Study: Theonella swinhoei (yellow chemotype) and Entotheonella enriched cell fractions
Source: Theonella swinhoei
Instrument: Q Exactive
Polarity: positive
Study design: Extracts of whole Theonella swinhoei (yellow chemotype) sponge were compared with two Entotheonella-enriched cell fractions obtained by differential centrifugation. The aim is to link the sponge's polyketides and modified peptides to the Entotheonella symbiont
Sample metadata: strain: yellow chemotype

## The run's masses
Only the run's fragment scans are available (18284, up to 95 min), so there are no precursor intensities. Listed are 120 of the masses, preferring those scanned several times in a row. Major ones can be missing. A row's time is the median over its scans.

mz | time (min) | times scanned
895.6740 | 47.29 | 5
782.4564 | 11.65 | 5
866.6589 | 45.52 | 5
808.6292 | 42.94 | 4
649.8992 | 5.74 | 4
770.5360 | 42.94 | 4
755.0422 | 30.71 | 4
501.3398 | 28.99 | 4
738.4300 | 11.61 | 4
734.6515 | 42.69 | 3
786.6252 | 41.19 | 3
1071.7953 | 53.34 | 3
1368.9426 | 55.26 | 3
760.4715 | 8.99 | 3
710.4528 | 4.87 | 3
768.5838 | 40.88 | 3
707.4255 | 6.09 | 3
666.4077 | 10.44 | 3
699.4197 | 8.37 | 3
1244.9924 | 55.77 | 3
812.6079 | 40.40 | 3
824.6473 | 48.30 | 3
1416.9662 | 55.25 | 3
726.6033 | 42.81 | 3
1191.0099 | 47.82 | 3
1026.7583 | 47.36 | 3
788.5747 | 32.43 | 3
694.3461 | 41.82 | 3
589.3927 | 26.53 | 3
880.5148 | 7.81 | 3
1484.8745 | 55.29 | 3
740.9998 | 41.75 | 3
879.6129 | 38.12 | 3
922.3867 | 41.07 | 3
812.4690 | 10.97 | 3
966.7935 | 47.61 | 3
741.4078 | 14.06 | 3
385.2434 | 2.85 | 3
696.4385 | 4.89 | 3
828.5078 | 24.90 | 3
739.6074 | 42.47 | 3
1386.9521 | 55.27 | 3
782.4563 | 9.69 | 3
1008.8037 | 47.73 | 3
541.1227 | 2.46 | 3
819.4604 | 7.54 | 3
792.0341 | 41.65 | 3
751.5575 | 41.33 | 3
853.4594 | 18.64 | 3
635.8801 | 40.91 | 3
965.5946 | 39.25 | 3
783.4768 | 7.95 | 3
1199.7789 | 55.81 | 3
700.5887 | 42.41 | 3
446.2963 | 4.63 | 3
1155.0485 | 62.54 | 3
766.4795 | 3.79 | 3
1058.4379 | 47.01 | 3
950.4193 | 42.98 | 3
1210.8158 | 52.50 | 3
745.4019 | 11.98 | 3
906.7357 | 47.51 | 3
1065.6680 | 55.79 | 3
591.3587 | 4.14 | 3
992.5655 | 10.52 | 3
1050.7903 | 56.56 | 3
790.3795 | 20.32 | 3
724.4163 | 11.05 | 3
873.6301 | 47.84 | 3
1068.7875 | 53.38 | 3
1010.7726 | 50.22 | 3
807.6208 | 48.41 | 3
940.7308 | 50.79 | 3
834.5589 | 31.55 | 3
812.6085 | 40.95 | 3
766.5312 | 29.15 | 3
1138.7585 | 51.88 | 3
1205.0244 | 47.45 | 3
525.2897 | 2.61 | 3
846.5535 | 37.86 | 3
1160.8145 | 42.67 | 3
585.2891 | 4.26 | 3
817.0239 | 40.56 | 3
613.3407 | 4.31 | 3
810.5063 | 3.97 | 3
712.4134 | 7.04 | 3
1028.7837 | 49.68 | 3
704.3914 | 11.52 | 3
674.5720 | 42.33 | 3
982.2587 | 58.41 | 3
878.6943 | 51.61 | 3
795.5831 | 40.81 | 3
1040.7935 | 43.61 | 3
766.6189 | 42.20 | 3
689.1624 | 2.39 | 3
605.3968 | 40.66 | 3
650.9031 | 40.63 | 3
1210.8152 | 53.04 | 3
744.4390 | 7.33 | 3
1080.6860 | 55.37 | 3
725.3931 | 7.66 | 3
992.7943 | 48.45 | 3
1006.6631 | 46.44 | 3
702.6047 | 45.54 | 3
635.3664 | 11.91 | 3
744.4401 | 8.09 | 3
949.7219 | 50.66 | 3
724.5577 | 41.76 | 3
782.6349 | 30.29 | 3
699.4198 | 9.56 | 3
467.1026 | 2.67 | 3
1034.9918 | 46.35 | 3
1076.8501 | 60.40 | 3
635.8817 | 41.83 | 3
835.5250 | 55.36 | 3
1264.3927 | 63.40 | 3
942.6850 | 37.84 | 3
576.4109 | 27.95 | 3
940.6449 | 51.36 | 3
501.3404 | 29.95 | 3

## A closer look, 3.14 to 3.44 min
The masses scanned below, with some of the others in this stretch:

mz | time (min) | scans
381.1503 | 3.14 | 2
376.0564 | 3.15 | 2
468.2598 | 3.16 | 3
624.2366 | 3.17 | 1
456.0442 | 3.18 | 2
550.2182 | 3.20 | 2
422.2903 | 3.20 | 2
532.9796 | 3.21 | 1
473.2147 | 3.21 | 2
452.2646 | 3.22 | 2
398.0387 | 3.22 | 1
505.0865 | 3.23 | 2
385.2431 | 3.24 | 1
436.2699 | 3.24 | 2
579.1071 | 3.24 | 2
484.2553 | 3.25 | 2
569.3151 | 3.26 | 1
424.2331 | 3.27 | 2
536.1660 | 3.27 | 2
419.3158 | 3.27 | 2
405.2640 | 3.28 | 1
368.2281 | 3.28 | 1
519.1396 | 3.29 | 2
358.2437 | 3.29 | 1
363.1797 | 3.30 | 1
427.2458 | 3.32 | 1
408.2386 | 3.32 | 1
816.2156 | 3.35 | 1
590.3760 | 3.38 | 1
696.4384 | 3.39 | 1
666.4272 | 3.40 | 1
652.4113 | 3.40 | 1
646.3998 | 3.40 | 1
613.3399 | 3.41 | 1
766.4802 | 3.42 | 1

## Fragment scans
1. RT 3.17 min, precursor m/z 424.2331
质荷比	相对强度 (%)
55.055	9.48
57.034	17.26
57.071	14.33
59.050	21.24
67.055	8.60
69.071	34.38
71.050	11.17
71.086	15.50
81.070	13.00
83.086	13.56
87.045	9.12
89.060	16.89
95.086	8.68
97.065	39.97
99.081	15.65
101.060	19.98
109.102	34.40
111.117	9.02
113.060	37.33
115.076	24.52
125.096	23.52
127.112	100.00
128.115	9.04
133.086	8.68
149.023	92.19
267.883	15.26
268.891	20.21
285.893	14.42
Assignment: Tentative composition C22H34NO7+.

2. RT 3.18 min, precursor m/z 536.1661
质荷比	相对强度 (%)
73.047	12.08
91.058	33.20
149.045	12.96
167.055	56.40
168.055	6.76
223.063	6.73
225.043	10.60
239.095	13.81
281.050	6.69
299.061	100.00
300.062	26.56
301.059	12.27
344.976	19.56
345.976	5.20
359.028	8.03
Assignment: Reads as siloxane background ion.

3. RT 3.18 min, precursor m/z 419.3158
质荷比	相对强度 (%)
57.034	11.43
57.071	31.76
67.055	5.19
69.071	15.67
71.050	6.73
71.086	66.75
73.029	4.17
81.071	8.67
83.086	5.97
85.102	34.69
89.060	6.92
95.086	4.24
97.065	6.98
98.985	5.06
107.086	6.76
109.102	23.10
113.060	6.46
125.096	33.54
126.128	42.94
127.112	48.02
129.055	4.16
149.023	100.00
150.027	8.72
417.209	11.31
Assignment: Likely formula C26H42O4 ([M+H]+, ion C26H43O4+).
Structure candidates for C26H42O4 [M+H]+, most likely first:
- Diisononyl phthalate, CC(C)CCCCCCOC(=O)c1ccccc1C(=O)OCCCCCCC(C)C: 16%
- Maxacalcitol, C=C1C(=CC=C2CCCC3(C)C2CCC3C(C)OCCC(C)(C)O)CC(O)CC1O: 10%
- bis(3,7-dimethylocta-1,6-dien-3-yl) hexanedioate, C=CC(C)(CCC=C(C)C)OC(=O)CCCCC(=O)OC(C)(C=C)CCC=C(C)C: 5%
- Bis(3,5,5-trimethylhexyl) phthalate, CC(CCOC(=O)c1ccccc1C(=O)OCCC(C)CC(C)(C)C)CC(C)(C)C: 4%
- other: 65%

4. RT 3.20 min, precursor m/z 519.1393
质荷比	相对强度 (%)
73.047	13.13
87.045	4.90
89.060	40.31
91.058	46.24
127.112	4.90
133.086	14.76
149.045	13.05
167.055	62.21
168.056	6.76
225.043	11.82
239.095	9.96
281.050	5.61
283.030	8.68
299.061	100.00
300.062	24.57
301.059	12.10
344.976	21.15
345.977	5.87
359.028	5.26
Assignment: Reads as siloxane background ion.

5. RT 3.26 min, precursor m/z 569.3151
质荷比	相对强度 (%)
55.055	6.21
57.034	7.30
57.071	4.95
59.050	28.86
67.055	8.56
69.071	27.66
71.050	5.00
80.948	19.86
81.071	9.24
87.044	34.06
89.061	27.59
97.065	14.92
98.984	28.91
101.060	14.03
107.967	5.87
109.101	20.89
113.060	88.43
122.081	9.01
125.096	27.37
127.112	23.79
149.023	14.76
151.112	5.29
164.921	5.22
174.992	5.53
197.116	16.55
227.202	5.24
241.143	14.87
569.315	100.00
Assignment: Tentative composition C26H49O13+.

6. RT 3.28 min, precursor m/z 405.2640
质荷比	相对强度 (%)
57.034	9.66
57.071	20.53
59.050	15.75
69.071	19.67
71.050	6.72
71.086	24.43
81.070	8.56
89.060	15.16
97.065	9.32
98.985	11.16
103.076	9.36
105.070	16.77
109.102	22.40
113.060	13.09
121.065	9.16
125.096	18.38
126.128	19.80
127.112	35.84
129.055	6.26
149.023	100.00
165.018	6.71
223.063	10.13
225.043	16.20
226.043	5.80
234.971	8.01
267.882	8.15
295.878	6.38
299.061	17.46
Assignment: Composition C24H37O5+; not identified further. This ion alone may not settle the call.

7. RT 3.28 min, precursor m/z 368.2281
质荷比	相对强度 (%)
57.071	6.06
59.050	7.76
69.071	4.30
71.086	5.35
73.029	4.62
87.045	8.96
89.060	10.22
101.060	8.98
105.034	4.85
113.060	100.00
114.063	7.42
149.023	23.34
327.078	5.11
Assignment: Likely formula C16H30O8 ([M+NH4]+, ion C16H34NO8+).
Structure candidates for C16H30O8 [M+NH4]+, most likely first:
- C=C(C)C(=O)OCCOCCOCCOCCOCCOCCO: 24%
- other: 76%

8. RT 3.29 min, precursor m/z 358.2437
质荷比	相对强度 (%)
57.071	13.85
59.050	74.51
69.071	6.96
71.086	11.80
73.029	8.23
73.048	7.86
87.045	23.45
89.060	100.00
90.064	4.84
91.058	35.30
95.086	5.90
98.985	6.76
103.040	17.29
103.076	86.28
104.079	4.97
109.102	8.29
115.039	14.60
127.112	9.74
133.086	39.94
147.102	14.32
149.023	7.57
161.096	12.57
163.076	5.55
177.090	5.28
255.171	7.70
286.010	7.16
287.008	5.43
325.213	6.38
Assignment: Tentatively COCCOCCOCCOCCOCCOCCOCCO (C15H32O8, [M+NH4]+).
Structure candidates for C15H32O8 [M+NH4]+, most likely first:
- COCCOCCOCCOCCOCCOCCOCCO: 57%
- COCCOCCOCCOCOCCOCCOCCOC: 3%
- other: 40%

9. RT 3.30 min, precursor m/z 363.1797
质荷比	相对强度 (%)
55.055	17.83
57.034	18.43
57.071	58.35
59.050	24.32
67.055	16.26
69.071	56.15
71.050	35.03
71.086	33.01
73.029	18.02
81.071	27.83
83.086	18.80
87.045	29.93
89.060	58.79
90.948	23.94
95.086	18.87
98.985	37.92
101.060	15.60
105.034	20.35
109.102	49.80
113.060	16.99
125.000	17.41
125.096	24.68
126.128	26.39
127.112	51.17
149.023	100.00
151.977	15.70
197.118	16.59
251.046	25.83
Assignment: Tentative composition C20H27O6+.

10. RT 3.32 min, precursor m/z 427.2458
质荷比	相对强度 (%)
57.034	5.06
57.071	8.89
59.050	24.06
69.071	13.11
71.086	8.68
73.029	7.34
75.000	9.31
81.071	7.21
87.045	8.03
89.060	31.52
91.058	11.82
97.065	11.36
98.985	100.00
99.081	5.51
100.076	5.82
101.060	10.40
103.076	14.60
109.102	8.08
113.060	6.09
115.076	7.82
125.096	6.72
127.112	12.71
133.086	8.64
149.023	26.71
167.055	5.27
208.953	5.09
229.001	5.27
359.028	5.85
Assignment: Likely formula C24H36O5 ([M+Na]+, ion C24H36NaO5+). Likely class: Benzene and substituted derivatives. This ion alone may not settle the call.

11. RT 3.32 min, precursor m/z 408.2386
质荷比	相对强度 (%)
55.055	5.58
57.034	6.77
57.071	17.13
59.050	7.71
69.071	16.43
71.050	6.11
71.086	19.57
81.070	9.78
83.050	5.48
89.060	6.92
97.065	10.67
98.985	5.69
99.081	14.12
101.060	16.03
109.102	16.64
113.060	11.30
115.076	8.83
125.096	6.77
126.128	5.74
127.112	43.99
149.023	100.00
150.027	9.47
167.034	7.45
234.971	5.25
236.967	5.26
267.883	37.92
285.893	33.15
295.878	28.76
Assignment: Fragments with one fitting formula: 89.060 C4H9O2+, 71.086 C5H11+, 69.071 C5H9+, 59.050 C3H7O+, 57.071 C4H9+. Formula: undetermined. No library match.

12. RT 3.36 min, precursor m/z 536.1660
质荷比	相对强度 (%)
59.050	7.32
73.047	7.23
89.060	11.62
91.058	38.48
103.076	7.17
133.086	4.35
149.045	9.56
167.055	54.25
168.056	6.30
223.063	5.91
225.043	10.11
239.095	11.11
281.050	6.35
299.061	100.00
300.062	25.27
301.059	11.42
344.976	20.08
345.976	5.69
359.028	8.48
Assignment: Reads as siloxane background ion.

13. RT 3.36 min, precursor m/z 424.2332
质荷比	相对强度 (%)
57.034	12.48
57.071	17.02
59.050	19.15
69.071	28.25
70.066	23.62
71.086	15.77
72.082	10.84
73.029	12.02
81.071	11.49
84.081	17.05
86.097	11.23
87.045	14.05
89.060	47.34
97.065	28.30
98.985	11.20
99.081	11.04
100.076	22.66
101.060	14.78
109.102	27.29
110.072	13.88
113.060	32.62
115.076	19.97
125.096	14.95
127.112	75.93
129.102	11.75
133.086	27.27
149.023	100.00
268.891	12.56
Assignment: Tentative composition C22H34NO7+.

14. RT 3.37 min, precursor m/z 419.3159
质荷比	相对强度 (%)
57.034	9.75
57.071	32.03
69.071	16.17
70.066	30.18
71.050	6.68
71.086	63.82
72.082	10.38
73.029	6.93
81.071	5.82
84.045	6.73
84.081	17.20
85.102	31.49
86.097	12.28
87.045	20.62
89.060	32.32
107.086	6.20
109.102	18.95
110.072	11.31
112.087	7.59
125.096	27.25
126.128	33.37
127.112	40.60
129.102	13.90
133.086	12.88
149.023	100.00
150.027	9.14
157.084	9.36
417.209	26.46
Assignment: Fragments with one fitting formula: 126.128 C8H16N+, 89.060 C4H9O2+, 85.102 C6H13+, 71.086 C5H11+, 57.071 C4H9+. Possible markers: 89.060 (polyethylene glycol unit). Formula: undetermined. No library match.

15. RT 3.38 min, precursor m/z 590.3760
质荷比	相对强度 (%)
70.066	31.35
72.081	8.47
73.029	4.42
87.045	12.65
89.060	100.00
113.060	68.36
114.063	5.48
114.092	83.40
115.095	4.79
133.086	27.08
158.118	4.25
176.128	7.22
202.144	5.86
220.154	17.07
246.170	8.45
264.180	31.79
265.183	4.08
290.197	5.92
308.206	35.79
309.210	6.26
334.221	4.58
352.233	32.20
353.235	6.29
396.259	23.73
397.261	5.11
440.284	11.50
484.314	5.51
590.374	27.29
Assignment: Likely formula C26H55NO13 ([M+H]+, ion C26H56NO13+).

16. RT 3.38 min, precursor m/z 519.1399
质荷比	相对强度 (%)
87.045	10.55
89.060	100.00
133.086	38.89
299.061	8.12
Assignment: Reads as siloxane background ion.

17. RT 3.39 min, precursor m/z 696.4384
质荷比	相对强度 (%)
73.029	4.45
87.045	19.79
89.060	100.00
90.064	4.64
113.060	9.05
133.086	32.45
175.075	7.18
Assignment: [M+NH4]+ of C30H62O16; probably HO-PEG15-OH, OCCOCCOCCOCCOCCOCCOCCOCCOCCOCCOCCOCCOCCOCCOCCO or a near isomer.
Structure candidates for C30H62O16 [M+NH4]+, most likely first:
- HO-PEG15-OH, OCCOCCOCCOCCOCCOCCOCCOCCOCCOCCOCCOCCOCCOCCOCCO: 43%
- other: 57%

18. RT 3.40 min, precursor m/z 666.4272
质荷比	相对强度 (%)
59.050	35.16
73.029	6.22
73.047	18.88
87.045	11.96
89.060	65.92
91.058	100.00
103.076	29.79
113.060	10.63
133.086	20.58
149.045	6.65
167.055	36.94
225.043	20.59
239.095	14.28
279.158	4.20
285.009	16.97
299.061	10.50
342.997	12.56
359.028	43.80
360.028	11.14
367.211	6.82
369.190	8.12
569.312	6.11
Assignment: Fragments with one fitting formula: 89.060 C4H9O2+, 87.045 C4H7O2+, 73.029 C3H5O2+, 59.050 C3H7O+. Possible markers: 89.060 (polyethylene glycol unit). Formula: undetermined. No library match.

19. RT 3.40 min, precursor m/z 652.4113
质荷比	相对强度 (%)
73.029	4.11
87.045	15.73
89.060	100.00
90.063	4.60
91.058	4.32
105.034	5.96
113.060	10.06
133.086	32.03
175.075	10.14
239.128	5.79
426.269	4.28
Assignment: [M+NH4]+ of C28H58O15; probably HO-PEG14-OH, OCCOCCOCCOCCOCCOCCOCCOCCOCCOCCOCCOCCOCCOCCO or a near isomer. Likely class: Organooxygen compounds.
Structure candidates for C28H58O15 [M+NH4]+, most likely first:
- HO-PEG14-OH, OCCOCCOCCOCCOCCOCCOCCOCCOCCOCCOCCOCCOCCOCCO: 41%
- other: 59%

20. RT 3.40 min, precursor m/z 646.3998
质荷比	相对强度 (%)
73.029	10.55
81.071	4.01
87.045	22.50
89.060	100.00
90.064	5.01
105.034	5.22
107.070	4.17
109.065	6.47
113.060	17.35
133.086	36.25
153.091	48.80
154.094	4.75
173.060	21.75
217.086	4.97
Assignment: Fragments with one fitting formula: 89.060 C4H9O2+, 87.045 C4H7O2+, 73.029 C3H5O2+. Possible markers: 89.060 (polyethylene glycol unit). Formula: undetermined. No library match.

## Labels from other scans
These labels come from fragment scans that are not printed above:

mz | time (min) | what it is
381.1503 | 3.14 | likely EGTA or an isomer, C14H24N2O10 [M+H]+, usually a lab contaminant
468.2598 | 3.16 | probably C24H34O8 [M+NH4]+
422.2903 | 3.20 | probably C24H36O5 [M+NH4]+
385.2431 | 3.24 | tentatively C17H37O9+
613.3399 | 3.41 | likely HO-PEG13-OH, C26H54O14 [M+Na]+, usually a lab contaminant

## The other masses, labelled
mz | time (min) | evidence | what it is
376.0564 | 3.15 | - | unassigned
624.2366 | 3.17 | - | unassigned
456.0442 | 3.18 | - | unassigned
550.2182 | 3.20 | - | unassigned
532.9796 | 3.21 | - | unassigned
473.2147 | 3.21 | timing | probably [M+Na]+ of the molecule that gives 468.2598 (C24H34O8)
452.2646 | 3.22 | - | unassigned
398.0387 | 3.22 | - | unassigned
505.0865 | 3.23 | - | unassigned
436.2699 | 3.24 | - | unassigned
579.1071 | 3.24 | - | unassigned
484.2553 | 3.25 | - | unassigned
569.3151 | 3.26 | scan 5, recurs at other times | tentatively C26H49O13+ (perhaps background, or a peak's tail)
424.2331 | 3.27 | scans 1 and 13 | tentatively C22H34NO7+
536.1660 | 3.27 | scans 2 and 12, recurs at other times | probably a siloxane background ion (perhaps background, or a peak's tail)
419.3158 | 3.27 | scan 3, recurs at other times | probably C26H42O4 [M+H]+ (perhaps background, or a peak's tail)
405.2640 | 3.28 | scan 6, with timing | probably [M+H]+ of the molecule that gives 427.2458 (C24H36O5)
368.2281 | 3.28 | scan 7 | probably C16H30O8 [M+NH4]+
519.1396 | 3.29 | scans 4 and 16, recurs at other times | probably a siloxane background ion (perhaps background, or a peak's tail)
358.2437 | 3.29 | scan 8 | tentatively COCCOCCOCCOCCOCCOCCOCCO, C15H32O8 [M+NH4]+, usually a lab contaminant
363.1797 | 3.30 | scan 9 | tentatively C20H27O6+
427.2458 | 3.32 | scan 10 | probably C24H36O5 [M+Na]+
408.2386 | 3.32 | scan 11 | unassigned
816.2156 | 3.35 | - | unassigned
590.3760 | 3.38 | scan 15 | probably C26H55NO13 [M+H]+
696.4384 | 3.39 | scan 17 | likely HO-PEG15-OH or an isomer, C30H62O16 [M+NH4]+, usually a lab contaminant
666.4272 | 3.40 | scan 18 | unassigned
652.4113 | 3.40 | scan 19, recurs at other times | likely HO-PEG14-OH or an isomer, C28H58O15 [M+NH4]+, usually a lab contaminant (perhaps background, or a peak's tail)
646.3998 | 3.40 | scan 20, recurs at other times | unassigned (perhaps background, or a peak's tail)
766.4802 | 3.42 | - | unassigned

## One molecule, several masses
- At 3.16 min, 2 masses probably come from one molecule, C24H34O8: 468.2598 [M+NH4]+ and 473.2147 [M+Na]+.
- At 3.32 min, 2 masses probably come from one molecule, C24H36O5: 427.2458 [M+Na]+ and 405.2640 [M+H]+.